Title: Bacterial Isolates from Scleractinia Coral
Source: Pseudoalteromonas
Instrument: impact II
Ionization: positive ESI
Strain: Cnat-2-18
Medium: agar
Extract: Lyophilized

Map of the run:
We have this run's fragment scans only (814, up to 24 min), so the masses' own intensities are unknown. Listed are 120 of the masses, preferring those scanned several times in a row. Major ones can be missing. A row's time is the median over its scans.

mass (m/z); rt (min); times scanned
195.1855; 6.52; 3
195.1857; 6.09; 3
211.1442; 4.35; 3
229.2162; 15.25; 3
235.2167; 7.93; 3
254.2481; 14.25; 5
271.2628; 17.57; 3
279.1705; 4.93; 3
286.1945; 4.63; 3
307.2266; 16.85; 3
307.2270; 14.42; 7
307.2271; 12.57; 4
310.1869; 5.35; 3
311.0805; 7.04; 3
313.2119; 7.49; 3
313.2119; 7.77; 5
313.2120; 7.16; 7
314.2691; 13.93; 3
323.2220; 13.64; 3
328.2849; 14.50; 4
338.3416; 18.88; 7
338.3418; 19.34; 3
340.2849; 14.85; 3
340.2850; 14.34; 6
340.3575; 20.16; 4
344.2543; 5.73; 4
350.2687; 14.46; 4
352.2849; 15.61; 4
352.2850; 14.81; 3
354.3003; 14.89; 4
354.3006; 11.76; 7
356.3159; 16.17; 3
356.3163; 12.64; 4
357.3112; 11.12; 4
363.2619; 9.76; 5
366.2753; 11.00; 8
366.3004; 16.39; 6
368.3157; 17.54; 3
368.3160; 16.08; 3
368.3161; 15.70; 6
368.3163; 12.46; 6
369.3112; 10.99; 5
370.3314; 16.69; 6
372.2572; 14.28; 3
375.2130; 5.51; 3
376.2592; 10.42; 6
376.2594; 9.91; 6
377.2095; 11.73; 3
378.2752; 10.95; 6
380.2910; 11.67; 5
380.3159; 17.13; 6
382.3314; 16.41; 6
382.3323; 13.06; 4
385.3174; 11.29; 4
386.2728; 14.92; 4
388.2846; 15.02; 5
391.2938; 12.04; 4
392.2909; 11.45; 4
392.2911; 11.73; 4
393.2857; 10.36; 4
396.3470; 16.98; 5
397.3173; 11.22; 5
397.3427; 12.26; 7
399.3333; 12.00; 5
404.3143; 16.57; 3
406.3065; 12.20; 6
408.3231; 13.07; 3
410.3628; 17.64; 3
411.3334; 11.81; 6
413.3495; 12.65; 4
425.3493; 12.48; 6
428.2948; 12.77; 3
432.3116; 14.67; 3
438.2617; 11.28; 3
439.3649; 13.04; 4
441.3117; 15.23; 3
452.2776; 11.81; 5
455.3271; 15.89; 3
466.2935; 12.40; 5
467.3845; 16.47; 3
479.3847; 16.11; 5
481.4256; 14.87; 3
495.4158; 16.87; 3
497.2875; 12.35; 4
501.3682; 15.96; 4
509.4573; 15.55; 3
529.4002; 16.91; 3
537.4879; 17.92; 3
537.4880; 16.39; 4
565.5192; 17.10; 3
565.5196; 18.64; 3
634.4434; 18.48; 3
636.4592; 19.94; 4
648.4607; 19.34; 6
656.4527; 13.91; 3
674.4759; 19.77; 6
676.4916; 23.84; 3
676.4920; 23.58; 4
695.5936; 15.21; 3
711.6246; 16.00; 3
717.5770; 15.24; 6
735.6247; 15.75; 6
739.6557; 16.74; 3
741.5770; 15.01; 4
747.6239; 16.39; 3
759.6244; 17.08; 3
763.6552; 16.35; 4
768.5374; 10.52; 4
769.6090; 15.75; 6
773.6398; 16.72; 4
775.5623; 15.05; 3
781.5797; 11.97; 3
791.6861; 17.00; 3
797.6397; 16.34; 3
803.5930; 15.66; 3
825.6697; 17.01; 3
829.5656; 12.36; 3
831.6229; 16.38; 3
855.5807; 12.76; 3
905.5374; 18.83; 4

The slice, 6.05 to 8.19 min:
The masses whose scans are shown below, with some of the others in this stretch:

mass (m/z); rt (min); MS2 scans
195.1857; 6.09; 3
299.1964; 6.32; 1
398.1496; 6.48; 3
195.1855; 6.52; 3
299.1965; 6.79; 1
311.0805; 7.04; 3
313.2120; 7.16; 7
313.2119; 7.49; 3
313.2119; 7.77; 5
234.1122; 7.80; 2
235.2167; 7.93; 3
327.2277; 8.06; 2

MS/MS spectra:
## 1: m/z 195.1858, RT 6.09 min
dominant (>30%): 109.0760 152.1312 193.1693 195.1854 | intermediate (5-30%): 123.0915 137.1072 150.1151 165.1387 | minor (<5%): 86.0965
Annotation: Ion formula C12H23N2+; adduct and structure open. Confidence 0.99.
Peak assignments:
  86.0965 C5H12N+
  109.0760 C6H9N2+ loss of C6H14
  123.0915 C7H11N2+ loss of C5H12
  137.1072 C8H13N2+ loss of C4H10
  165.1387 C10H17N2+ loss of C2H6
  195.1854 C12H23N2+ precursor

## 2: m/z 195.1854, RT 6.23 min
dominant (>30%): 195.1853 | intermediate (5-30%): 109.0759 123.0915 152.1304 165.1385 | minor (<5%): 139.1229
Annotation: Ion formula C12H23N2+; adduct and structure open. Confidence 1.00. Class: Azoles.
Peak assignments:
  109.0759 C6H9N2+ loss of C6H14
  123.0915 C7H11N2+ loss of C5H12
  139.1229 C8H15N2+ loss of C4H8
  165.1385 C10H17N2+ loss of C2H6
  195.1853 C12H23N2+ precursor

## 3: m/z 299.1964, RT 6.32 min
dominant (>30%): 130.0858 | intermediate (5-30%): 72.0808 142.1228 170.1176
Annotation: Ion C15H27N2O4+, likely [M+H]+ of C15H26N2O4; structure open. Confidence 0.98. Class: Carboxylic acids and derivatives.
Peak assignments:
  72.0808 C4H10N+
  130.0858 C6H12NO2+
  142.1228 C8H16NO+
  170.1176 C9H16NO2+

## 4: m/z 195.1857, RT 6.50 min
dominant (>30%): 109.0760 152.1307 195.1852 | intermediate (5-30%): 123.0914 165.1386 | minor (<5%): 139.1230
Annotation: Ion formula C12H23N2+; adduct and structure open. Confidence 1.00. Class: Azoles.
Peak assignments:
  109.0760 C6H9N2+ loss of C6H14
  123.0914 C7H11N2+ loss of C5H12
  139.1230 C8H15N2+ loss of C4H8
  165.1386 C10H17N2+ loss of C2H6
  195.1852 C12H23N2+ precursor

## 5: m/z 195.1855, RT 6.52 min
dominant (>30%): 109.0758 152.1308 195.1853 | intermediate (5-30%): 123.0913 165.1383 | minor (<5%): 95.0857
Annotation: Ion formula C12H23N2+; adduct and structure open. Confidence 1.00. Class: Azoles.
Peak assignments:
  109.0758 C6H9N2+ loss of C6H14
  123.0913 C7H11N2+ loss of C5H12
  165.1383 C10H17N2+ loss of C2H6
  195.1853 C12H23N2+ precursor

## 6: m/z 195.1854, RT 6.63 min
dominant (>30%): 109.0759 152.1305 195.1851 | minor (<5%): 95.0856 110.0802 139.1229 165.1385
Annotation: Ion formula C12H23N2+; adduct and structure open. Confidence 1.00. Class: Azoles.
Peak assignments:
  109.0759 C6H9N2+ loss of C6H14
  139.1229 C8H15N2+ loss of C4H8
  195.1851 C12H23N2+ precursor

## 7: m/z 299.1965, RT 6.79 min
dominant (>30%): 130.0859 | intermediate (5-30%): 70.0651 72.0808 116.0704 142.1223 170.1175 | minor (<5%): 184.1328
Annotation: Ion C15H27N2O4+, likely [M+H]+ of C15H26N2O4; structure open. Confidence 0.98. Class: Carboxylic acids and derivatives.
Peak assignments:
  70.0651 C4H8N+
  72.0808 C4H10N+
  116.0704 C5H10NO2+
  130.0859 C6H12NO2+
  142.1223 C8H16NO+
  170.1175 C9H16NO2+

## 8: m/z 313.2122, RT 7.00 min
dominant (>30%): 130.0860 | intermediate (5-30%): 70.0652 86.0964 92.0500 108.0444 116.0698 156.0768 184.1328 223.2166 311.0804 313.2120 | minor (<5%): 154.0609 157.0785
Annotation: Ion C16H29N2O4+, likely [M+H]+ of C16H28N2O4; structure open. Confidence 0.94. Class: Carboxylic acids and derivatives.
Peak assignments:
  70.0652 C4H8N+
  86.0964 C5H12N+
  92.0500 C6H6N+
  108.0444 C6H6NO+
  116.0698 C5H10NO2+
  130.0860 C6H12NO2+
  184.1328 C10H18NO2+
  223.2166 C14H27N2+ loss of C2H2O4
  313.2120 C16H29N2O4+ precursor
Structure candidates for C16H28N2O4 [M+H]+, most likely first:
  CCCC(=O)NC(C(=O)N1CCCC1C(=O)OC)C(C)CC (in silico), p=11%
  CCCC(=O)NC(CC(C)C)C(=O)N1CCCC1C(=O)OC (in silico), p=3%
  none of these, p=86%

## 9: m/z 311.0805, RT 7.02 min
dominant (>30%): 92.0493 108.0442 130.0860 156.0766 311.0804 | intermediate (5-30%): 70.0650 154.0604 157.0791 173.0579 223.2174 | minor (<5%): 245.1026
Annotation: [M+H]+ of C12H14N4O4S. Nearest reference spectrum Sulfadimethoxine, COc1cc(NS(=O)(=O)c2ccc(N)cc2)nc(OC)n1; the fit is partial, so an isomer is as likely. Compound class: Benzene and substituted derivatives.
Peak assignments:
  92.0493 C6H6N+
  108.0442 C6H6NO+
  154.0604 C6H8N3O2+
  156.0766 C6H10N3O2+
  173.0579 C9H7N3O+•
  245.1026 C12H13N4O2+ loss of H2O2S
  311.0804 C12H15N4O4S+ precursor

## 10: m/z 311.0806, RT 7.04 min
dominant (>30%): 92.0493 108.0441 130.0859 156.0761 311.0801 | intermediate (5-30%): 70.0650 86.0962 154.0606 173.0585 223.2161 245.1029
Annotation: C12H14N4O4S, [M+H]+: Sulfadimethoxine or an isomer (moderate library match). n1c(OC)cc(NS(=O)(=O)c2ccc(N)cc2)nc1OC. Compound class: Benzenoids / Benzene and substituted derivatives.
Peak assignments:
  92.0493 C6H6N+
  108.0441 C6H6NO+
  154.0606 C6H8N3O2+
  156.0761 C6H10N3O2+
  245.1029 C12H13N4O2+ loss of H2O2S
  311.0801 C12H15N4O4S+ precursor

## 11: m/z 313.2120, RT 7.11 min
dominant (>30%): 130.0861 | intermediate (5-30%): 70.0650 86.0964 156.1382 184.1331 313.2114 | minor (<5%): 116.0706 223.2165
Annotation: Ion C16H29N2O4+, likely [M+H]+ of C16H28N2O4; structure open. Confidence 0.98. Class: Carboxylic acids and derivatives.
Peak assignments:
  70.0650 C4H8N+
  86.0964 C5H12N+
  116.0706 C5H10NO2+
  130.0861 C6H12NO2+
  156.1382 C9H18NO+
  184.1331 C10H18NO2+
  313.2114 C16H29N2O4+ precursor
Structure candidates for C16H28N2O4 [M+H]+, most likely first:
  CCCC(=O)NC(C(=O)N1CCCC1C(=O)OC)C(C)CC (in silico), p=11%
  CCCC(=O)NC(CC(C)C)C(=O)N1CCCC1C(=O)OC (in silico), p=3%
  none of these, p=86%

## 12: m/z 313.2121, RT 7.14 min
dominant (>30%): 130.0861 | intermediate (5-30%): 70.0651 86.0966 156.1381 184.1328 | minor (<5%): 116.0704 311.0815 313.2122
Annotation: Ion C16H29N2O4+, likely [M+H]+ of C16H28N2O4; structure open. Confidence 0.98. Class: Carboxylic acids and derivatives.
Peak assignments:
  70.0651 C4H8N+
  86.0966 C5H12N+
  116.0704 C5H10NO2+
  130.0861 C6H12NO2+
  156.1381 C9H18NO+
  184.1328 C10H18NO2+
  313.2122 C16H29N2O4+ precursor
Structure candidates for C16H28N2O4 [M+H]+, most likely first:
  CCCC(=O)NC(C(=O)N1CCCC1C(=O)OC)C(C)CC (in silico), p=11%
  CCCC(=O)NC(CC(C)C)C(=O)N1CCCC1C(=O)OC (in silico), p=3%
  none of these, p=86%

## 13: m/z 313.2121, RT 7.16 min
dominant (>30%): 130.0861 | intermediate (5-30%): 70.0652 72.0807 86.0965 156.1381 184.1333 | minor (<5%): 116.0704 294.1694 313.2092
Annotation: Ion C16H29N2O4+, likely [M+H]+ of C16H28N2O4; structure open. Confidence 0.98. Class: Carboxylic acids and derivatives.
Peak assignments:
  70.0652 C4H8N+
  72.0807 C4H10N+
  86.0965 C5H12N+
  116.0704 C5H10NO2+
  130.0861 C6H12NO2+
  156.1381 C9H18NO+
  184.1333 C10H18NO2+
  313.2092 C16H29N2O4+ precursor
Structure candidates for C16H28N2O4 [M+H]+, most likely first:
  CCCC(=O)NC(C(=O)N1CCCC1C(=O)OC)C(C)CC (in silico), p=11%
  CCCC(=O)NC(CC(C)C)C(=O)N1CCCC1C(=O)OC (in silico), p=3%
  none of these, p=86%

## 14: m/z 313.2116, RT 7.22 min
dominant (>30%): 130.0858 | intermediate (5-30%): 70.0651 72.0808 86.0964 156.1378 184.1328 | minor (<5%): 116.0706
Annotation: Ion C16H29N2O4+, likely [M+H]+ of C16H28N2O4; structure open. Confidence 0.98. Class: Carboxylic acids and derivatives.
Peak assignments:
  70.0651 C4H8N+
  72.0808 C4H10N+
  86.0964 C5H12N+
  116.0706 C5H10NO2+
  130.0858 C6H12NO2+
  156.1378 C9H18NO+
  184.1328 C10H18NO2+
Structure candidates for C16H28N2O4 [M+H]+, most likely first:
  CCCC(=O)NC(C(=O)N1CCCC1C(=O)OC)C(C)CC (in silico), p=11%
  CCCC(=O)NC(CC(C)C)C(=O)N1CCCC1C(=O)OC (in silico), p=3%
  none of these, p=86%

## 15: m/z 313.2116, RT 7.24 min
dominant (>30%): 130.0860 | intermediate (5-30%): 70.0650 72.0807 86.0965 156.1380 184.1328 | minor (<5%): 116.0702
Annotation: Ion C16H29N2O4+, likely [M+H]+ of C16H28N2O4; structure open. Confidence 0.98. Class: Carboxylic acids and derivatives.
Peak assignments:
  70.0650 C4H8N+
  72.0807 C4H10N+
  86.0965 C5H12N+
  116.0702 C5H10NO2+
  130.0860 C6H12NO2+
  156.1380 C9H18NO+
  184.1328 C10H18NO2+
Structure candidates for C16H28N2O4 [M+H]+, most likely first:
  CCCC(=O)NC(C(=O)N1CCCC1C(=O)OC)C(C)CC (in silico), p=11%
  CCCC(=O)NC(CC(C)C)C(=O)N1CCCC1C(=O)OC (in silico), p=3%
  none of these, p=86%

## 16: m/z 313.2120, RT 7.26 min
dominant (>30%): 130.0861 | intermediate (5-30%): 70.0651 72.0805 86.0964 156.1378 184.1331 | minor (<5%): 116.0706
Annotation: Ion C16H29N2O4+, likely [M+H]+ of C16H28N2O4; structure open. Confidence 0.98. Class: Carboxylic acids and derivatives.
Peak assignments:
  70.0651 C4H8N+
  72.0805 C4H10N+
  86.0964 C5H12N+
  116.0706 C5H10NO2+
  130.0861 C6H12NO2+
  156.1378 C9H18NO+
  184.1331 C10H18NO2+
Structure candidates for C16H28N2O4 [M+H]+, most likely first:
  CCCC(=O)NC(C(=O)N1CCCC1C(=O)OC)C(C)CC (in silico), p=11%
  CCCC(=O)NC(CC(C)C)C(=O)N1CCCC1C(=O)OC (in silico), p=3%
  none of these, p=86%

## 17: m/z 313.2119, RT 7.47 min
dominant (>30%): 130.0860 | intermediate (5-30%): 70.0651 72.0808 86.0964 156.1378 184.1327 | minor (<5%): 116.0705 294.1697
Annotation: Ion C16H29N2O4+, likely [M+H]+ of C16H28N2O4; structure open. Confidence 0.98. Class: Carboxylic acids and derivatives.
Peak assignments:
  70.0651 C4H8N+
  72.0808 C4H10N+
  86.0964 C5H12N+
  116.0705 C5H10NO2+
  130.0860 C6H12NO2+
  156.1378 C9H18NO+
  184.1327 C10H18NO2+
Structure candidates for C16H28N2O4 [M+H]+, most likely first:
  CCCC(=O)NC(C(=O)N1CCCC1C(=O)OC)C(C)CC (in silico), p=11%
  CCCC(=O)NC(CC(C)C)C(=O)N1CCCC1C(=O)OC (in silico), p=3%
  none of these, p=86%

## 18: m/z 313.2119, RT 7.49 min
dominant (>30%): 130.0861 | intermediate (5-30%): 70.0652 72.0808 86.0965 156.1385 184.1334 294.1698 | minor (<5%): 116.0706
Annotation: Ion C16H29N2O4+, likely [M+H]+ of C16H28N2O4; structure open. Confidence 0.98. Class: Carboxylic acids and derivatives.
Peak assignments:
  70.0652 C4H8N+
  72.0808 C4H10N+
  86.0965 C5H12N+
  116.0706 C5H10NO2+
  130.0861 C6H12NO2+
  156.1385 C9H18NO+
  184.1334 C10H18NO2+
Structure candidates for C16H28N2O4 [M+H]+, most likely first:
  CCCC(=O)NC(C(=O)N1CCCC1C(=O)OC)C(C)CC (in silico), p=11%
  CCCC(=O)NC(CC(C)C)C(=O)N1CCCC1C(=O)OC (in silico), p=3%
  none of these, p=86%

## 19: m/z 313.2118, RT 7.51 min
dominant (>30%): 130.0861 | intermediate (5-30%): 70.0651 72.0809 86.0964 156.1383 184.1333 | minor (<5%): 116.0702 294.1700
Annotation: Ion C16H29N2O4+, likely [M+H]+ of C16H28N2O4; structure open. Confidence 0.98. Class: Carboxylic acids and derivatives.
Peak assignments:
  70.0651 C4H8N+
  72.0809 C4H10N+
  86.0964 C5H12N+
  116.0702 C5H10NO2+
  130.0861 C6H12NO2+
  156.1383 C9H18NO+
  184.1333 C10H18NO2+
Structure candidates for C16H28N2O4 [M+H]+, most likely first:
  CCCC(=O)NC(C(=O)N1CCCC1C(=O)OC)C(C)CC (in silico), p=11%
  CCCC(=O)NC(CC(C)C)C(=O)N1CCCC1C(=O)OC (in silico), p=3%
  none of these, p=86%

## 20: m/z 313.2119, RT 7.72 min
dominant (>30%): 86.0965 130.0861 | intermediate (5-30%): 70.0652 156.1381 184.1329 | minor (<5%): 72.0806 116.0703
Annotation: Ion C16H29N2O4+, likely [M+H]+ of C16H28N2O4; structure open. Confidence 0.98. Class: Carboxylic acids and derivatives.
Peak assignments:
  70.0652 C4H8N+
  86.0965 C5H12N+
  130.0861 C6H12NO2+
  156.1381 C9H18NO+
  184.1329 C10H18NO2+
Structure candidates for C16H28N2O4 [M+H]+, most likely first:
  CCCC(=O)NC(C(=O)N1CCCC1C(=O)OC)C(C)CC (in silico), p=11%
  CCCC(=O)NC(CC(C)C)C(=O)N1CCCC1C(=O)OC (in silico), p=3%
  none of these, p=86%

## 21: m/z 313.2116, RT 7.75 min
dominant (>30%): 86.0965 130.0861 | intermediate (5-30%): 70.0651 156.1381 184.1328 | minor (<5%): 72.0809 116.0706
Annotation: Ion C16H29N2O4+, likely [M+H]+ of C16H28N2O4; structure open. Confidence 0.98. Class: Carboxylic acids and derivatives.
Peak assignments:
  70.0651 C4H8N+
  86.0965 C5H12N+
  130.0861 C6H12NO2+
  156.1381 C9H18NO+
  184.1328 C10H18NO2+
Structure candidates for C16H28N2O4 [M+H]+, most likely first:
  CCCC(=O)NC(C(=O)N1CCCC1C(=O)OC)C(C)CC (in silico), p=11%
  CCCC(=O)NC(CC(C)C)C(=O)N1CCCC1C(=O)OC (in silico), p=3%
  none of these, p=86%

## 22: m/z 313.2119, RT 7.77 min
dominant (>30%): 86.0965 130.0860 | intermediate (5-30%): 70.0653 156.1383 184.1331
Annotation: Ion C16H29N2O4+, likely [M+H]+ of C16H28N2O4; structure open. Confidence 0.98. Class: Carboxylic acids and derivatives.
Peak assignments:
  70.0653 C4H8N+
  86.0965 C5H12N+
  130.0860 C6H12NO2+
  156.1383 C9H18NO+
  184.1331 C10H18NO2+
Structure candidates for C16H28N2O4 [M+H]+, most likely first:
  CCCC(=O)NC(C(=O)N1CCCC1C(=O)OC)C(C)CC (in silico), p=11%
  CCCC(=O)NC(CC(C)C)C(=O)N1CCCC1C(=O)OC (in silico), p=3%
  none of these, p=86%

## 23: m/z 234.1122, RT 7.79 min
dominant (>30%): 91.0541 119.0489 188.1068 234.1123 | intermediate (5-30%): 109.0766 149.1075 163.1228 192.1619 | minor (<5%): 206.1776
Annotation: Ion C13H16NO3+, likely [M+H]+ of C13H15NO3; structure open. Confidence 0.83.
Peak assignments:
  91.0541 C7H7+
  119.0489 C8H7O+
  188.1068 C12H14NO+ loss of CH2O2
  234.1123 C13H16NO3+ precursor

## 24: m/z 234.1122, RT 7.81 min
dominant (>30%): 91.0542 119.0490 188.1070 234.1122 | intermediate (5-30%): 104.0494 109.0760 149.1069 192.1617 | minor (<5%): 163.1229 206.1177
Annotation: Ion C13H16NO3+, likely [M+H]+ of C13H15NO3; structure open. Confidence 0.83.
Peak assignments:
  91.0542 C7H7+
  104.0494 C7H6N+
  119.0490 C8H7O+
  188.1070 C12H14NO+ loss of CH2O2
  234.1122 C13H16NO3+ precursor

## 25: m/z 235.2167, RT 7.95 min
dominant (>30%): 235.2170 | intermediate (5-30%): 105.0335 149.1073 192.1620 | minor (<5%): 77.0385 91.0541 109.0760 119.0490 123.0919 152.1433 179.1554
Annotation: Ion C15H27N2+, likely [M+H]+ of C15H26N2; structure open. Confidence 0.83.
Peak assignments:
  77.0385 C6H5+
  91.0541 C7H7+
  109.0760 C6H9N2+
  149.1073 C9H13N2+ loss of C6H14
  152.1433 C10H18N+ loss of C5H9N
  192.1620 C12H20N2+•
  235.2170 C15H27N2+ precursor

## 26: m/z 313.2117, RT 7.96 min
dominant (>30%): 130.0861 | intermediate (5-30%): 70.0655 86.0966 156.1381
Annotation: Ion C16H29N2O4+, likely [M+H]+ of C16H28N2O4; structure open. Confidence 0.98. Class: Carboxylic acids and derivatives.
Peak assignments:
  70.0655 C4H8N+
  86.0966 C5H12N+
  130.0861 C6H12NO2+
  156.1381 C9H18NO+
Structure candidates for C16H28N2O4 [M+H]+, most likely first:
  CCCC(=O)NC(C(=O)N1CCCC1C(=O)OC)C(C)CC (in silico), p=11%
  CCCC(=O)NC(CC(C)C)C(=O)N1CCCC1C(=O)OC (in silico), p=3%
  none of these, p=86%

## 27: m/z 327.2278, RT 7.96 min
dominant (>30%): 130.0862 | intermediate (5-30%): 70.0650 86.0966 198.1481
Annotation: Ion C17H31N2O4+, likely [M+H]+ of C17H30N2O4; structure open. Confidence 0.99. Class: Carboxylic acids and derivatives.
Peak assignments:
  70.0650 C4H8N+
  86.0966 C5H12N+
  130.0862 C6H12NO2+
  198.1481 C11H20NO2+

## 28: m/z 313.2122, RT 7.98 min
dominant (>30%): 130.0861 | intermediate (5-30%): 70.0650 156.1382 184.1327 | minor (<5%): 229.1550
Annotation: Ion C16H29N2O4+, likely [M+H]+ of C16H28N2O4; structure open. Confidence 0.97. Class: Carboxylic acids and derivatives.
Peak assignments:
  70.0650 C4H8N+
  130.0861 C6H12NO2+
  156.1382 C9H18NO+
  184.1327 C10H18NO2+
Structure candidates for C16H28N2O4 [M+H]+, most likely first:
  CCCC(=O)NC(C(=O)N1CCCC1C(=O)OC)C(C)CC (in silico), p=11%
  CCCC(=O)NC(CC(C)C)C(=O)N1CCCC1C(=O)OC (in silico), p=3%
  none of these, p=86%

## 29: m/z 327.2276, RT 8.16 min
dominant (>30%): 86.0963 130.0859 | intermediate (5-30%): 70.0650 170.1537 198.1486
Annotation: Ion C17H31N2O4+, likely [M+H]+ of C17H30N2O4; structure open. Confidence 0.99. Class: Carboxylic acids and derivatives.
Peak assignments:
  70.0650 C4H8N+
  86.0963 C5H12N+
  130.0859 C6H12NO2+
  170.1537 C10H20NO+
  198.1486 C11H20NO2+

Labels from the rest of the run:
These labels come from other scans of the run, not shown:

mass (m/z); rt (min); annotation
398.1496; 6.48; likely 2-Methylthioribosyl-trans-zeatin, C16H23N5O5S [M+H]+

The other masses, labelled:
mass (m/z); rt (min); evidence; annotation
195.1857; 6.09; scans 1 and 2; C12H23N2+
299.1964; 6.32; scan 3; probably C15H26N2O4 [M+H]+
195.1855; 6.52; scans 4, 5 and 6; C12H23N2+
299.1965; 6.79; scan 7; probably C15H26N2O4 [M+H]+
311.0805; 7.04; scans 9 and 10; tentatively Sulfadimethoxine or an isomer, C12H14N4O4S [M+H]+, often an added standard
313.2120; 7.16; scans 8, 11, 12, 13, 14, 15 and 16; probably C16H28N2O4 [M+H]+
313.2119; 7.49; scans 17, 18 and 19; probably C16H28N2O4 [M+H]+
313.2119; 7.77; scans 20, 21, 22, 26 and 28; probably C16H28N2O4 [M+H]+
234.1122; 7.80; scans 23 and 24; probably C13H15NO3 [M+H]+
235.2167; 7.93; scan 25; probably C15H26N2 [M+H]+
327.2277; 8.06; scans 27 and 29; probably C17H30N2O4 [M+H]+